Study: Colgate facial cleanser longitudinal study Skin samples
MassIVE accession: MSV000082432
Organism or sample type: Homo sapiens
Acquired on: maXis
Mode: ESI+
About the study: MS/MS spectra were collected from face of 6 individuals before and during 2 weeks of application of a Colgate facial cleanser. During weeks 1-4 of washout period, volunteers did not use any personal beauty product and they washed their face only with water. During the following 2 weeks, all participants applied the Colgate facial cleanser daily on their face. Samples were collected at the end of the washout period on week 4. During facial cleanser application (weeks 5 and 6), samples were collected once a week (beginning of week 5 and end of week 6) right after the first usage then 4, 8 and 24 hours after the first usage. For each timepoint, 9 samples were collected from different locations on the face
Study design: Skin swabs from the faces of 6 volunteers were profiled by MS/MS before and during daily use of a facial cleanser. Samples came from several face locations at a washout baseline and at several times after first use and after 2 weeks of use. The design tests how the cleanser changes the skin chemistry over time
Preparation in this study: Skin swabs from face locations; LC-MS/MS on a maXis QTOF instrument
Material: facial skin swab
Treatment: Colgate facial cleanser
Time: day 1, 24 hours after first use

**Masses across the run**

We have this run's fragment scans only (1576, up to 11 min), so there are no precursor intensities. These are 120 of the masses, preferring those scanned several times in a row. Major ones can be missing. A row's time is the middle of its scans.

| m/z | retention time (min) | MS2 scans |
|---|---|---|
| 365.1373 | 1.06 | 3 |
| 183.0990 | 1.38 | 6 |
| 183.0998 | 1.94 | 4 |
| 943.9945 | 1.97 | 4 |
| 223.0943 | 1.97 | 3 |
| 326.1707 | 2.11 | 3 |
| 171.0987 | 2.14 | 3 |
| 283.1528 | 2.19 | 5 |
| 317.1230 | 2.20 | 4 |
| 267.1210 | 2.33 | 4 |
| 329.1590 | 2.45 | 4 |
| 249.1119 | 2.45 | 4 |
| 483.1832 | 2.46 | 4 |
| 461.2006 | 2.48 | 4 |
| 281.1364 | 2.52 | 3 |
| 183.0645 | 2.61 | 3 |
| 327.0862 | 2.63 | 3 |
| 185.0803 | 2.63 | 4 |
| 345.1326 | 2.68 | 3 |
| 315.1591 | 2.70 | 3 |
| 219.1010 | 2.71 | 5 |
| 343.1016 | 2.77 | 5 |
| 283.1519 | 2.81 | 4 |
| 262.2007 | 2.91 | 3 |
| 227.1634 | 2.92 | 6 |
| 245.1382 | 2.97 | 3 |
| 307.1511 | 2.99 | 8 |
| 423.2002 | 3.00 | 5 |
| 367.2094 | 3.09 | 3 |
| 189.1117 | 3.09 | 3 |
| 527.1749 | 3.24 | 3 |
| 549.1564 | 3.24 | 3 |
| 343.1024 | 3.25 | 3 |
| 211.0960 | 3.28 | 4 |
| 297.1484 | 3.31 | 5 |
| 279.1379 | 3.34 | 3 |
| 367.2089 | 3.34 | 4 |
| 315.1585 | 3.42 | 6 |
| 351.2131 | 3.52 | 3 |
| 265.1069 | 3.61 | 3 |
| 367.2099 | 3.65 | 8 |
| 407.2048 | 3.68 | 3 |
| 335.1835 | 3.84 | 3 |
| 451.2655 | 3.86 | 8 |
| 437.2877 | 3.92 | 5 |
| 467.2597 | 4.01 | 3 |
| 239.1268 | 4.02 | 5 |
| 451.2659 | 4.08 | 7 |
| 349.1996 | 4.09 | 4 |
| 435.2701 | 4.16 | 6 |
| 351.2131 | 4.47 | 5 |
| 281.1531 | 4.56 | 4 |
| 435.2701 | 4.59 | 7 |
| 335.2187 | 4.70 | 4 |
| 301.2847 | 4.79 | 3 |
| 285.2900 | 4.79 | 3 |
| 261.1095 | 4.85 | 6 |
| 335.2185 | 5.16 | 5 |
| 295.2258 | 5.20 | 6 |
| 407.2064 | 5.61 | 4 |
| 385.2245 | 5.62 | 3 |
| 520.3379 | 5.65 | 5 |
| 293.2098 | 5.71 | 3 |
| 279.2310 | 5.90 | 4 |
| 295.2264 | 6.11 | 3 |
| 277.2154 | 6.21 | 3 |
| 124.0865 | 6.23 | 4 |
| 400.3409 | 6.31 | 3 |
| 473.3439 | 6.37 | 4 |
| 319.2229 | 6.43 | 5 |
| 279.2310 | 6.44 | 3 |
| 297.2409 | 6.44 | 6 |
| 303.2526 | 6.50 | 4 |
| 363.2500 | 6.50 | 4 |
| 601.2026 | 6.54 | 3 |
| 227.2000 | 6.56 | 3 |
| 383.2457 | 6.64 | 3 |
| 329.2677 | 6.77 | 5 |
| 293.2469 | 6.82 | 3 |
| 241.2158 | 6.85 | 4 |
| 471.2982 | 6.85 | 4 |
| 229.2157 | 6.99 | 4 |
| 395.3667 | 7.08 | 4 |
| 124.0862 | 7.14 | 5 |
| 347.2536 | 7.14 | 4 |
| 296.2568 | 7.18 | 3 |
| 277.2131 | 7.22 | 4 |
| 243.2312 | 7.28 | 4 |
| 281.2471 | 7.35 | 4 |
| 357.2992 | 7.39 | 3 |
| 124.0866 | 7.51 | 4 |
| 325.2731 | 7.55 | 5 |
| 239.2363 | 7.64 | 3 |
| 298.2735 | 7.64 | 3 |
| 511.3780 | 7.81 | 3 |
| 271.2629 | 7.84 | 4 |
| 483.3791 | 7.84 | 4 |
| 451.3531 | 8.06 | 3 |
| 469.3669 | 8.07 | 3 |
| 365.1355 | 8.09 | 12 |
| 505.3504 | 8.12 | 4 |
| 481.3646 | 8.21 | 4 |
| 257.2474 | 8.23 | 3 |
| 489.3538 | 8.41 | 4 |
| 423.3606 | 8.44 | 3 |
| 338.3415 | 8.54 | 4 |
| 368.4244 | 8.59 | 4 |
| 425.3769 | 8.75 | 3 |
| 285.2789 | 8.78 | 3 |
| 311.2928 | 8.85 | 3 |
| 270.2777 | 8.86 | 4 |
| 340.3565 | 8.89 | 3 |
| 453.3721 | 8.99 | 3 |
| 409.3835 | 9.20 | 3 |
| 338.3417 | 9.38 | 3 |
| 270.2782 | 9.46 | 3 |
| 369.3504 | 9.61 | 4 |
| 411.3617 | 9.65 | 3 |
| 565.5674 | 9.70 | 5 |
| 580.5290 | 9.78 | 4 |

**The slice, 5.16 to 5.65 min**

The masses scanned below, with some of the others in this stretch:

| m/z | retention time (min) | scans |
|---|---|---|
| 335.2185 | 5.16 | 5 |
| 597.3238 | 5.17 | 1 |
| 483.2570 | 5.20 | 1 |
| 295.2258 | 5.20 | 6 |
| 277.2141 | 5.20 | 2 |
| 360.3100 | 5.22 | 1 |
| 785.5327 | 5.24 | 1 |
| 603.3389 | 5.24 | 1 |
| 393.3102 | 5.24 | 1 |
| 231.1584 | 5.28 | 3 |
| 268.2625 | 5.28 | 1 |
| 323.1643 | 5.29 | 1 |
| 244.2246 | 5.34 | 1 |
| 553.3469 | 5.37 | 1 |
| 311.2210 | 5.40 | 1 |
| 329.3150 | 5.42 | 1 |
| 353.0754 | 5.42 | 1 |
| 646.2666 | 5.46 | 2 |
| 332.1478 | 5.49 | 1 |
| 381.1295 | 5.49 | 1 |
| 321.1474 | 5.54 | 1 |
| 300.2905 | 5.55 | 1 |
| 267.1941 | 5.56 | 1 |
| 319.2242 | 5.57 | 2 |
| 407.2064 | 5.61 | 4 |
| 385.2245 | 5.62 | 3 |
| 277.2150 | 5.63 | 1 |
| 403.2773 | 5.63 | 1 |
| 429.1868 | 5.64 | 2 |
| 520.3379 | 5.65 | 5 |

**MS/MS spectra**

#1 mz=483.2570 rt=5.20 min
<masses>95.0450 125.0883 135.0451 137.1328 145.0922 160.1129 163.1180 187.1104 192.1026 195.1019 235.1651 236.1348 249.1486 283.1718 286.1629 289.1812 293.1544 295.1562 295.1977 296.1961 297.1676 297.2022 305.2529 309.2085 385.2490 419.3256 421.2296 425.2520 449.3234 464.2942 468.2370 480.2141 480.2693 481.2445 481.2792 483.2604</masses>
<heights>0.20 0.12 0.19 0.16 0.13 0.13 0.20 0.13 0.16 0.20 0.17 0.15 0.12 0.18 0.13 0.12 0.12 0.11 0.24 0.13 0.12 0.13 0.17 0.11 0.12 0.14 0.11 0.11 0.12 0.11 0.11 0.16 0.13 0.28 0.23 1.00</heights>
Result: Fragments with one fitting formula: 160.1129 C11H14N+, 137.1328 C10H17+. Formula: undetermined. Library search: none.

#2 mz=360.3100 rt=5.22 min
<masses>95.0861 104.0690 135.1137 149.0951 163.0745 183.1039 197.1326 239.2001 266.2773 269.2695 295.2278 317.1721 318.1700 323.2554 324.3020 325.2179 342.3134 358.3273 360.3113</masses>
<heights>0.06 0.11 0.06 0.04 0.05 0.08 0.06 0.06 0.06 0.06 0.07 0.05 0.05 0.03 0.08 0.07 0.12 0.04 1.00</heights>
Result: Ion formula probably C20H42NO4+. This scan alone may not settle the call.

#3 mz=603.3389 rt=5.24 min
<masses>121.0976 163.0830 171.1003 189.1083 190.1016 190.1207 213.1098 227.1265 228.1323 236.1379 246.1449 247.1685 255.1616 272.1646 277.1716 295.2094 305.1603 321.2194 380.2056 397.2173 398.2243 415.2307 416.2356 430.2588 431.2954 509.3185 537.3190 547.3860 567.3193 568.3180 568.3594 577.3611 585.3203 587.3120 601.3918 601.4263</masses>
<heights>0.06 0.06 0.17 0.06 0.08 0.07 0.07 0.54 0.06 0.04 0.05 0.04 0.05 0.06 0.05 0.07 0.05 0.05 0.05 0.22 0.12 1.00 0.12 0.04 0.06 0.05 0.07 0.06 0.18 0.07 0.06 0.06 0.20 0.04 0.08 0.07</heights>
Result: Ion formula probably C30H51O12+.
Fragment ions: 171.1003 C9H15O3+; 227.1265 C12H19O4+; 247.1685 C16H23O2+; 295.2094 C14H31O6+; 305.1603 C14H25O7+; 321.2194 C23H29O+; 415.2307 C21H35O8+ loss of C9H16O4; 567.3193 C30H47O10+ loss of 2 H2O

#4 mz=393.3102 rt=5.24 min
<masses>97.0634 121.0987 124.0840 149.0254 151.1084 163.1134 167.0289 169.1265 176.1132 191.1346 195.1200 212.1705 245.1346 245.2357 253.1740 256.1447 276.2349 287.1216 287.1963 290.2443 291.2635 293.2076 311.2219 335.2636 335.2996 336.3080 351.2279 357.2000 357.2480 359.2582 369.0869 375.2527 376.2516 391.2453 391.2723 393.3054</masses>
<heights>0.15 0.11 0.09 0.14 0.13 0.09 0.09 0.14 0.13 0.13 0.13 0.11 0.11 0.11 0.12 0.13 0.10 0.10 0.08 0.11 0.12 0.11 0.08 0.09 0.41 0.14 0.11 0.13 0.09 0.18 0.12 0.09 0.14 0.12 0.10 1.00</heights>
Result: Ion formula probably C21H42N2NaO3+. This scan alone may not settle the call. Much of the strong signal is not assigned to this ion.

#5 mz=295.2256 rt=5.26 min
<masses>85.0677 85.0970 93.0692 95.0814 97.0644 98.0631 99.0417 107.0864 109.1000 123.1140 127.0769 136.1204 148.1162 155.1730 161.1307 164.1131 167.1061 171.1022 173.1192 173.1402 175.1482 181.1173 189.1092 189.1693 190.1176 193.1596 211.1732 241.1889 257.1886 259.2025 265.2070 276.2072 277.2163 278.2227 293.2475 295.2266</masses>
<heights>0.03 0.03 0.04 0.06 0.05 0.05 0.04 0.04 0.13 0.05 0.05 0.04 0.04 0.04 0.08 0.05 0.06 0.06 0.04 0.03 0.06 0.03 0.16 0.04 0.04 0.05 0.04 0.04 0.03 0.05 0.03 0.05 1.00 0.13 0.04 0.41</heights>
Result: Ion formula C18H31O3+; adduct and structure open. Estimated probability 1.00.
Fragment ions: 97.0644 C6H9O+ loss of C12H22O2; 107.0864 C8H11+ loss of C10H20O3; 109.1000 C8H13+ loss of C10H18O3; 167.1061 C10H15O2+ loss of C8H16O; 171.1022 C9H15O3+ loss of C9H16; 175.1482 C13H19+ loss of C5H12O3; 193.1596 C13H21O+ loss of C5H10O2; 277.2163 C18H29O2+ loss of H2O; 295.2266 precursor

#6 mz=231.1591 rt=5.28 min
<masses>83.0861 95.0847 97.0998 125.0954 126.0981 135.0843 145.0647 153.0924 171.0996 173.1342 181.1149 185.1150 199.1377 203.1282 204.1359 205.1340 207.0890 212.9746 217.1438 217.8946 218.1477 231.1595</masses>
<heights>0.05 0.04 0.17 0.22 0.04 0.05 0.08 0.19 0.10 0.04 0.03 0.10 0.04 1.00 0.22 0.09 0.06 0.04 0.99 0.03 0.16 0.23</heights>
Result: [M+H]+ of C12H22O4; best candidate, uncertain: 9-O-ethyl 1-O-methyl nonanedioate, CCOC(=O)CCCCCCCC(=O)OC. Estimated probability 0.63. Class: Fatty Acyls.
Candidates for C12H22O4 [M+H]+, with the chance of each: 0.63 9-O-ethyl 1-O-methyl nonanedioate, CCOC(=O)CCCCCCCC(=O)OC; 0.37 other
Fragment ions: 83.0861 C6H11+ loss of C6H12O4; 95.0847 C7H11+ loss of C5H12O4; 97.0998 C7H13+ loss of C5H10O4; 125.0954 C8H13O+ loss of C4H10O3; 203.1282 C10H19O4+ loss of C2H4; 217.1438 C11H21O4+ loss of CH2; 231.1595 precursor

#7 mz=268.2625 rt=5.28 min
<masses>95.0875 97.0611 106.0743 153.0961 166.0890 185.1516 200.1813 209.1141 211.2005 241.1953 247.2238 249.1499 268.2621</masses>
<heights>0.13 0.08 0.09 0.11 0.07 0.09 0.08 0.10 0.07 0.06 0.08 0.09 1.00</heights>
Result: Ion formula probably C17H34NO+. This scan alone may not settle the call.

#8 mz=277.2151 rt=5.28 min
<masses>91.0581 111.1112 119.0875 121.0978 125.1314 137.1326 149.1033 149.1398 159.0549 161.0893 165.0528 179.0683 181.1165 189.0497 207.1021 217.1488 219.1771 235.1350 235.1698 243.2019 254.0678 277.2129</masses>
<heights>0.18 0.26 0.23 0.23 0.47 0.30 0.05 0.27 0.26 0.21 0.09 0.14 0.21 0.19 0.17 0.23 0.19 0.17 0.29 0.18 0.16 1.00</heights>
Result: Mass differences fit C3H6 to 235.1698. Fragments with one fitting formula: 137.1326 C10H17+, 125.1314 C9H17+. Formula: undetermined. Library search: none.

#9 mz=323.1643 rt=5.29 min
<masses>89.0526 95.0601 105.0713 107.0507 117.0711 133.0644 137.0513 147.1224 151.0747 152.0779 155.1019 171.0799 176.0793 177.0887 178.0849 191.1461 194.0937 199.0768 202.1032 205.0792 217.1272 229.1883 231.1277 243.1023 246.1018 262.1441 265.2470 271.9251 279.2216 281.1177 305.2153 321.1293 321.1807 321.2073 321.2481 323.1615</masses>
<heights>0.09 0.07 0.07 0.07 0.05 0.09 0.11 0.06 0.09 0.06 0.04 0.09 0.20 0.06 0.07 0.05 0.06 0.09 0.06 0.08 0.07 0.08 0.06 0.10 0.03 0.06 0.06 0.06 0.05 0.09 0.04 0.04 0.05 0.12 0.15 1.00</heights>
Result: Mass differences fit C3H6 to 281.1177. Fragments with one fitting formula: 95.0601 C5H7N2+. Formula: undetermined. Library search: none.

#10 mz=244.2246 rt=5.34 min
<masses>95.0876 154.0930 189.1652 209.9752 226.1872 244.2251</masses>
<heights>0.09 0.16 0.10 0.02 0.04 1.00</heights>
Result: Ion formula probably C14H30NO2+. This scan alone may not settle the call.

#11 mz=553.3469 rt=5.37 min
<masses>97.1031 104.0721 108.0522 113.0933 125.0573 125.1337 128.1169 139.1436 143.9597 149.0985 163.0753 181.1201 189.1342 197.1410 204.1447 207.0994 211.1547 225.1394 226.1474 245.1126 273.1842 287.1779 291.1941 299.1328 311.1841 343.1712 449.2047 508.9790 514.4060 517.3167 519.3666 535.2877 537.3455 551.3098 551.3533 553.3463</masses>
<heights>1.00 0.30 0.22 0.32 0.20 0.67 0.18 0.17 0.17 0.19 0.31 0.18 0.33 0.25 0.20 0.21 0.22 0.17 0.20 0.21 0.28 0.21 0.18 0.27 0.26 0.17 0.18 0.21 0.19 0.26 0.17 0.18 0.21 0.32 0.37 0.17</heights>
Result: Fragments with one fitting formula: 128.1169 C6H14N3+. Formula: undetermined. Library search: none.

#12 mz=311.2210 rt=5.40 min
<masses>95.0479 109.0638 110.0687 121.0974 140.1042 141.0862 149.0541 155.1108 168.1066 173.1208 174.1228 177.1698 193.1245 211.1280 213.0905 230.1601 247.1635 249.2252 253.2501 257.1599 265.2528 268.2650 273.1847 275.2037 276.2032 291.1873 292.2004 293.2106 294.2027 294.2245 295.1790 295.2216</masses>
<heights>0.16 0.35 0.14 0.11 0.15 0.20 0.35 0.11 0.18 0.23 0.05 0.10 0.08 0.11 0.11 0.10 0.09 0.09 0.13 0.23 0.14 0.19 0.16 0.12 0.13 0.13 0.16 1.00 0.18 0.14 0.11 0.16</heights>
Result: Ion C18H31O4+, likely [M+H]+ of C18H30O4; structure open. Much of the strong signal is not assigned to this ion.

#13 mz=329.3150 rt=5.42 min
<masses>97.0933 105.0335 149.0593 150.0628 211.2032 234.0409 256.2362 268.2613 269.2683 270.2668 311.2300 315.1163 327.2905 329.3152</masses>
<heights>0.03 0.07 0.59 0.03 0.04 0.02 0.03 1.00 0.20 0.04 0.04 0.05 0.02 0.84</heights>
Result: Ion C19H41N2O2+, likely [M+H]+ of C19H40N2O2; structure open. This scan alone may not settle the call. Estimated probability 0.90.
Candidates for C19H40N2O2 [M+H]+, with the chance of each: 0.42 N,N-dimethyl-3-(tetradecanoylamino)propan-1-amine oxide, CCCCCCCCCCCCCC(=O)NCCC[N+](C)(C)[O-]; 0.58 other
Fragment ions: 268.2613 C17H34NO+ loss of C2H7NO; 329.3152 precursor

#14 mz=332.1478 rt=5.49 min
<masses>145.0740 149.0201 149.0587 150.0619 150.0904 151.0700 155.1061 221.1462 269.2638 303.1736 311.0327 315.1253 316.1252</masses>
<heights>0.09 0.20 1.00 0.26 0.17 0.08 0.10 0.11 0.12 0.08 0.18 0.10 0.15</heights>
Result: Ion formula probably C18H22NO5+. Estimated probability 0.64.
Fragment ions: 149.0587 C9H9O2+ loss of C9H13NO3; 150.0904 C9H12NO+ loss of C9H10O4; 155.1061 C9H15O2+ loss of C9H7NO3

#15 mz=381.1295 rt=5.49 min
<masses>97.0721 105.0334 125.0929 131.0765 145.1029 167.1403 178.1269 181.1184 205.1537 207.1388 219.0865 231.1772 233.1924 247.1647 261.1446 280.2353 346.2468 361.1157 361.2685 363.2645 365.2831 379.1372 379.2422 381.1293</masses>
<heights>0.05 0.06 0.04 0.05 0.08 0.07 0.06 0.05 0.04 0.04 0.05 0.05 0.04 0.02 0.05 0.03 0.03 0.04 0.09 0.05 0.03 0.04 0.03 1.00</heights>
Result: Ion formula probably C20H22NaO6+. This scan alone may not settle the call.

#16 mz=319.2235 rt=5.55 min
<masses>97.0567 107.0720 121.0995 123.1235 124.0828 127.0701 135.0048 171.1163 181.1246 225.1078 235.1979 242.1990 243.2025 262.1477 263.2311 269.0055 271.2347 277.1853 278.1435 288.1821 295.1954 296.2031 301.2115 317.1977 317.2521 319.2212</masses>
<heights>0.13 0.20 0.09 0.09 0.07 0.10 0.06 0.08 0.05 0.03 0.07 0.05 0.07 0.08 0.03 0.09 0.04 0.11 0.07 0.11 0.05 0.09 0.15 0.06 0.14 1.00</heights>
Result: Mass differences fit H2O to 301.2115, CH5N to 288.1821. Formula: undetermined. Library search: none.

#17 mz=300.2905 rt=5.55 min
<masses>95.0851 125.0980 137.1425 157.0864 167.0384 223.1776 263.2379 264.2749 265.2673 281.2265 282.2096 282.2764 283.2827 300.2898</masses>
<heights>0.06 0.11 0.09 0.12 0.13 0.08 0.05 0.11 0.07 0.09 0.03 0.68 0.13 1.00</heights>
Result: Ion C18H38NO2+, likely [M+H]+ of C18H37NO2; structure open.

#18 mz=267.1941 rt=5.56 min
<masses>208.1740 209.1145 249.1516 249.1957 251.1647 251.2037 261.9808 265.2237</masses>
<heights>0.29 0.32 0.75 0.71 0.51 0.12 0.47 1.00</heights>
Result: Ion formula probably C16H27O3+. This scan alone may not settle the call.

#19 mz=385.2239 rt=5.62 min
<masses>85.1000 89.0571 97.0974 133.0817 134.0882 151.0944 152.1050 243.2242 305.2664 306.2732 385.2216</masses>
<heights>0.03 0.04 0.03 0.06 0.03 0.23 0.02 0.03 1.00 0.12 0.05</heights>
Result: Tentatively 2-[2-(2-undecoxyethoxy)ethoxy]ethyl hydrogen sulfate, CCCCCCCCCCCOCCOCCOCCOS(=O)(=O)O or a related isomer (C17H36O7S, [M+H]+). Estimated probability 0.55. Class: Organic sulfuric acids and derivatives. This scan alone may not settle the call.
Fragment ions: 305.2664 C17H37O4+ loss of SO3; 385.2216 precursor

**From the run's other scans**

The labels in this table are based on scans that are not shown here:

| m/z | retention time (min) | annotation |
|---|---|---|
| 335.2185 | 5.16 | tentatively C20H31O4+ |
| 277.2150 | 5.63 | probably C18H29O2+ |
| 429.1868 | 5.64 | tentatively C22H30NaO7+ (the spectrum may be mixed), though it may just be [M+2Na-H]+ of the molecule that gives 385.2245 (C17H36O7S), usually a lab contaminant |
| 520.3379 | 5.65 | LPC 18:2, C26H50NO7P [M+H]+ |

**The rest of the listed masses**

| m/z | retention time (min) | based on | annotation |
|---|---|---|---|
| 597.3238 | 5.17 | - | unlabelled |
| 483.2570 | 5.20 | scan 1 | unlabelled |
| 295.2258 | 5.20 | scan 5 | C18H31O3+ |
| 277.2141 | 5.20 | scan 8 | unlabelled |
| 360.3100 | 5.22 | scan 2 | tentatively C20H42NO4+ |
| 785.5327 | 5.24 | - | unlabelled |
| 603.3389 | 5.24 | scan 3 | tentatively C30H51O12+ |
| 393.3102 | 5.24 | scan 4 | tentatively C21H42N2NaO3+ (the spectrum may be mixed) |
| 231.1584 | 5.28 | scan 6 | tentatively 9-O-ethyl 1-O-methyl nonanedioate, C12H22O4 [M+H]+ |
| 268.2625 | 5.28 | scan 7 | tentatively C17H34NO+ |
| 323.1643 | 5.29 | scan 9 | unlabelled |
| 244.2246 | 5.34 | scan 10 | tentatively C14H30NO2+ |
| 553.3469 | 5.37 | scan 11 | unlabelled |
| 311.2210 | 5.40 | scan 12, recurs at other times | probably C18H30O4 [M+H]+ (the spectrum may be mixed) (perhaps background, or a peak's tail) |
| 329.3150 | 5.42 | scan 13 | probably C19H40N2O2 [M+H]+ |
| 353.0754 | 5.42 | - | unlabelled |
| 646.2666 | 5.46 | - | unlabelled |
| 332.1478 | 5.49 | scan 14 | tentatively C18H22NO5+ |
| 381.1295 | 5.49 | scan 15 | tentatively C20H22NaO6+ |
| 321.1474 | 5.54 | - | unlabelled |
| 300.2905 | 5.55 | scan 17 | probably C18H37NO2 [M+H]+ |
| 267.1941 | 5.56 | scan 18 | tentatively C16H27O3+ |
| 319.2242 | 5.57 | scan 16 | unlabelled |
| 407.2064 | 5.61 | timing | probably [M+Na]+ of the molecule that gives 385.2245 (C17H36O7S), usually a lab contaminant |
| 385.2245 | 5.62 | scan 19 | tentatively 2-[2-(2-undecoxyethoxy)ethoxy]ethyl hydrogen sulfate or an isomer, C17H36O7S [M+H]+, usually a lab contaminant |
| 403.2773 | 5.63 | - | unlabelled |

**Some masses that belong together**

- At 5.62 min, 2 masses probably come from one molecule, tentatively 2-[2-(2-undecoxyethoxy)ethoxy]ethyl hydrogen sulfate or an isomer (C17H36O7S), usually a lab contaminant: 385.2245 [M+H]+ and 407.2064 [M+Na]+.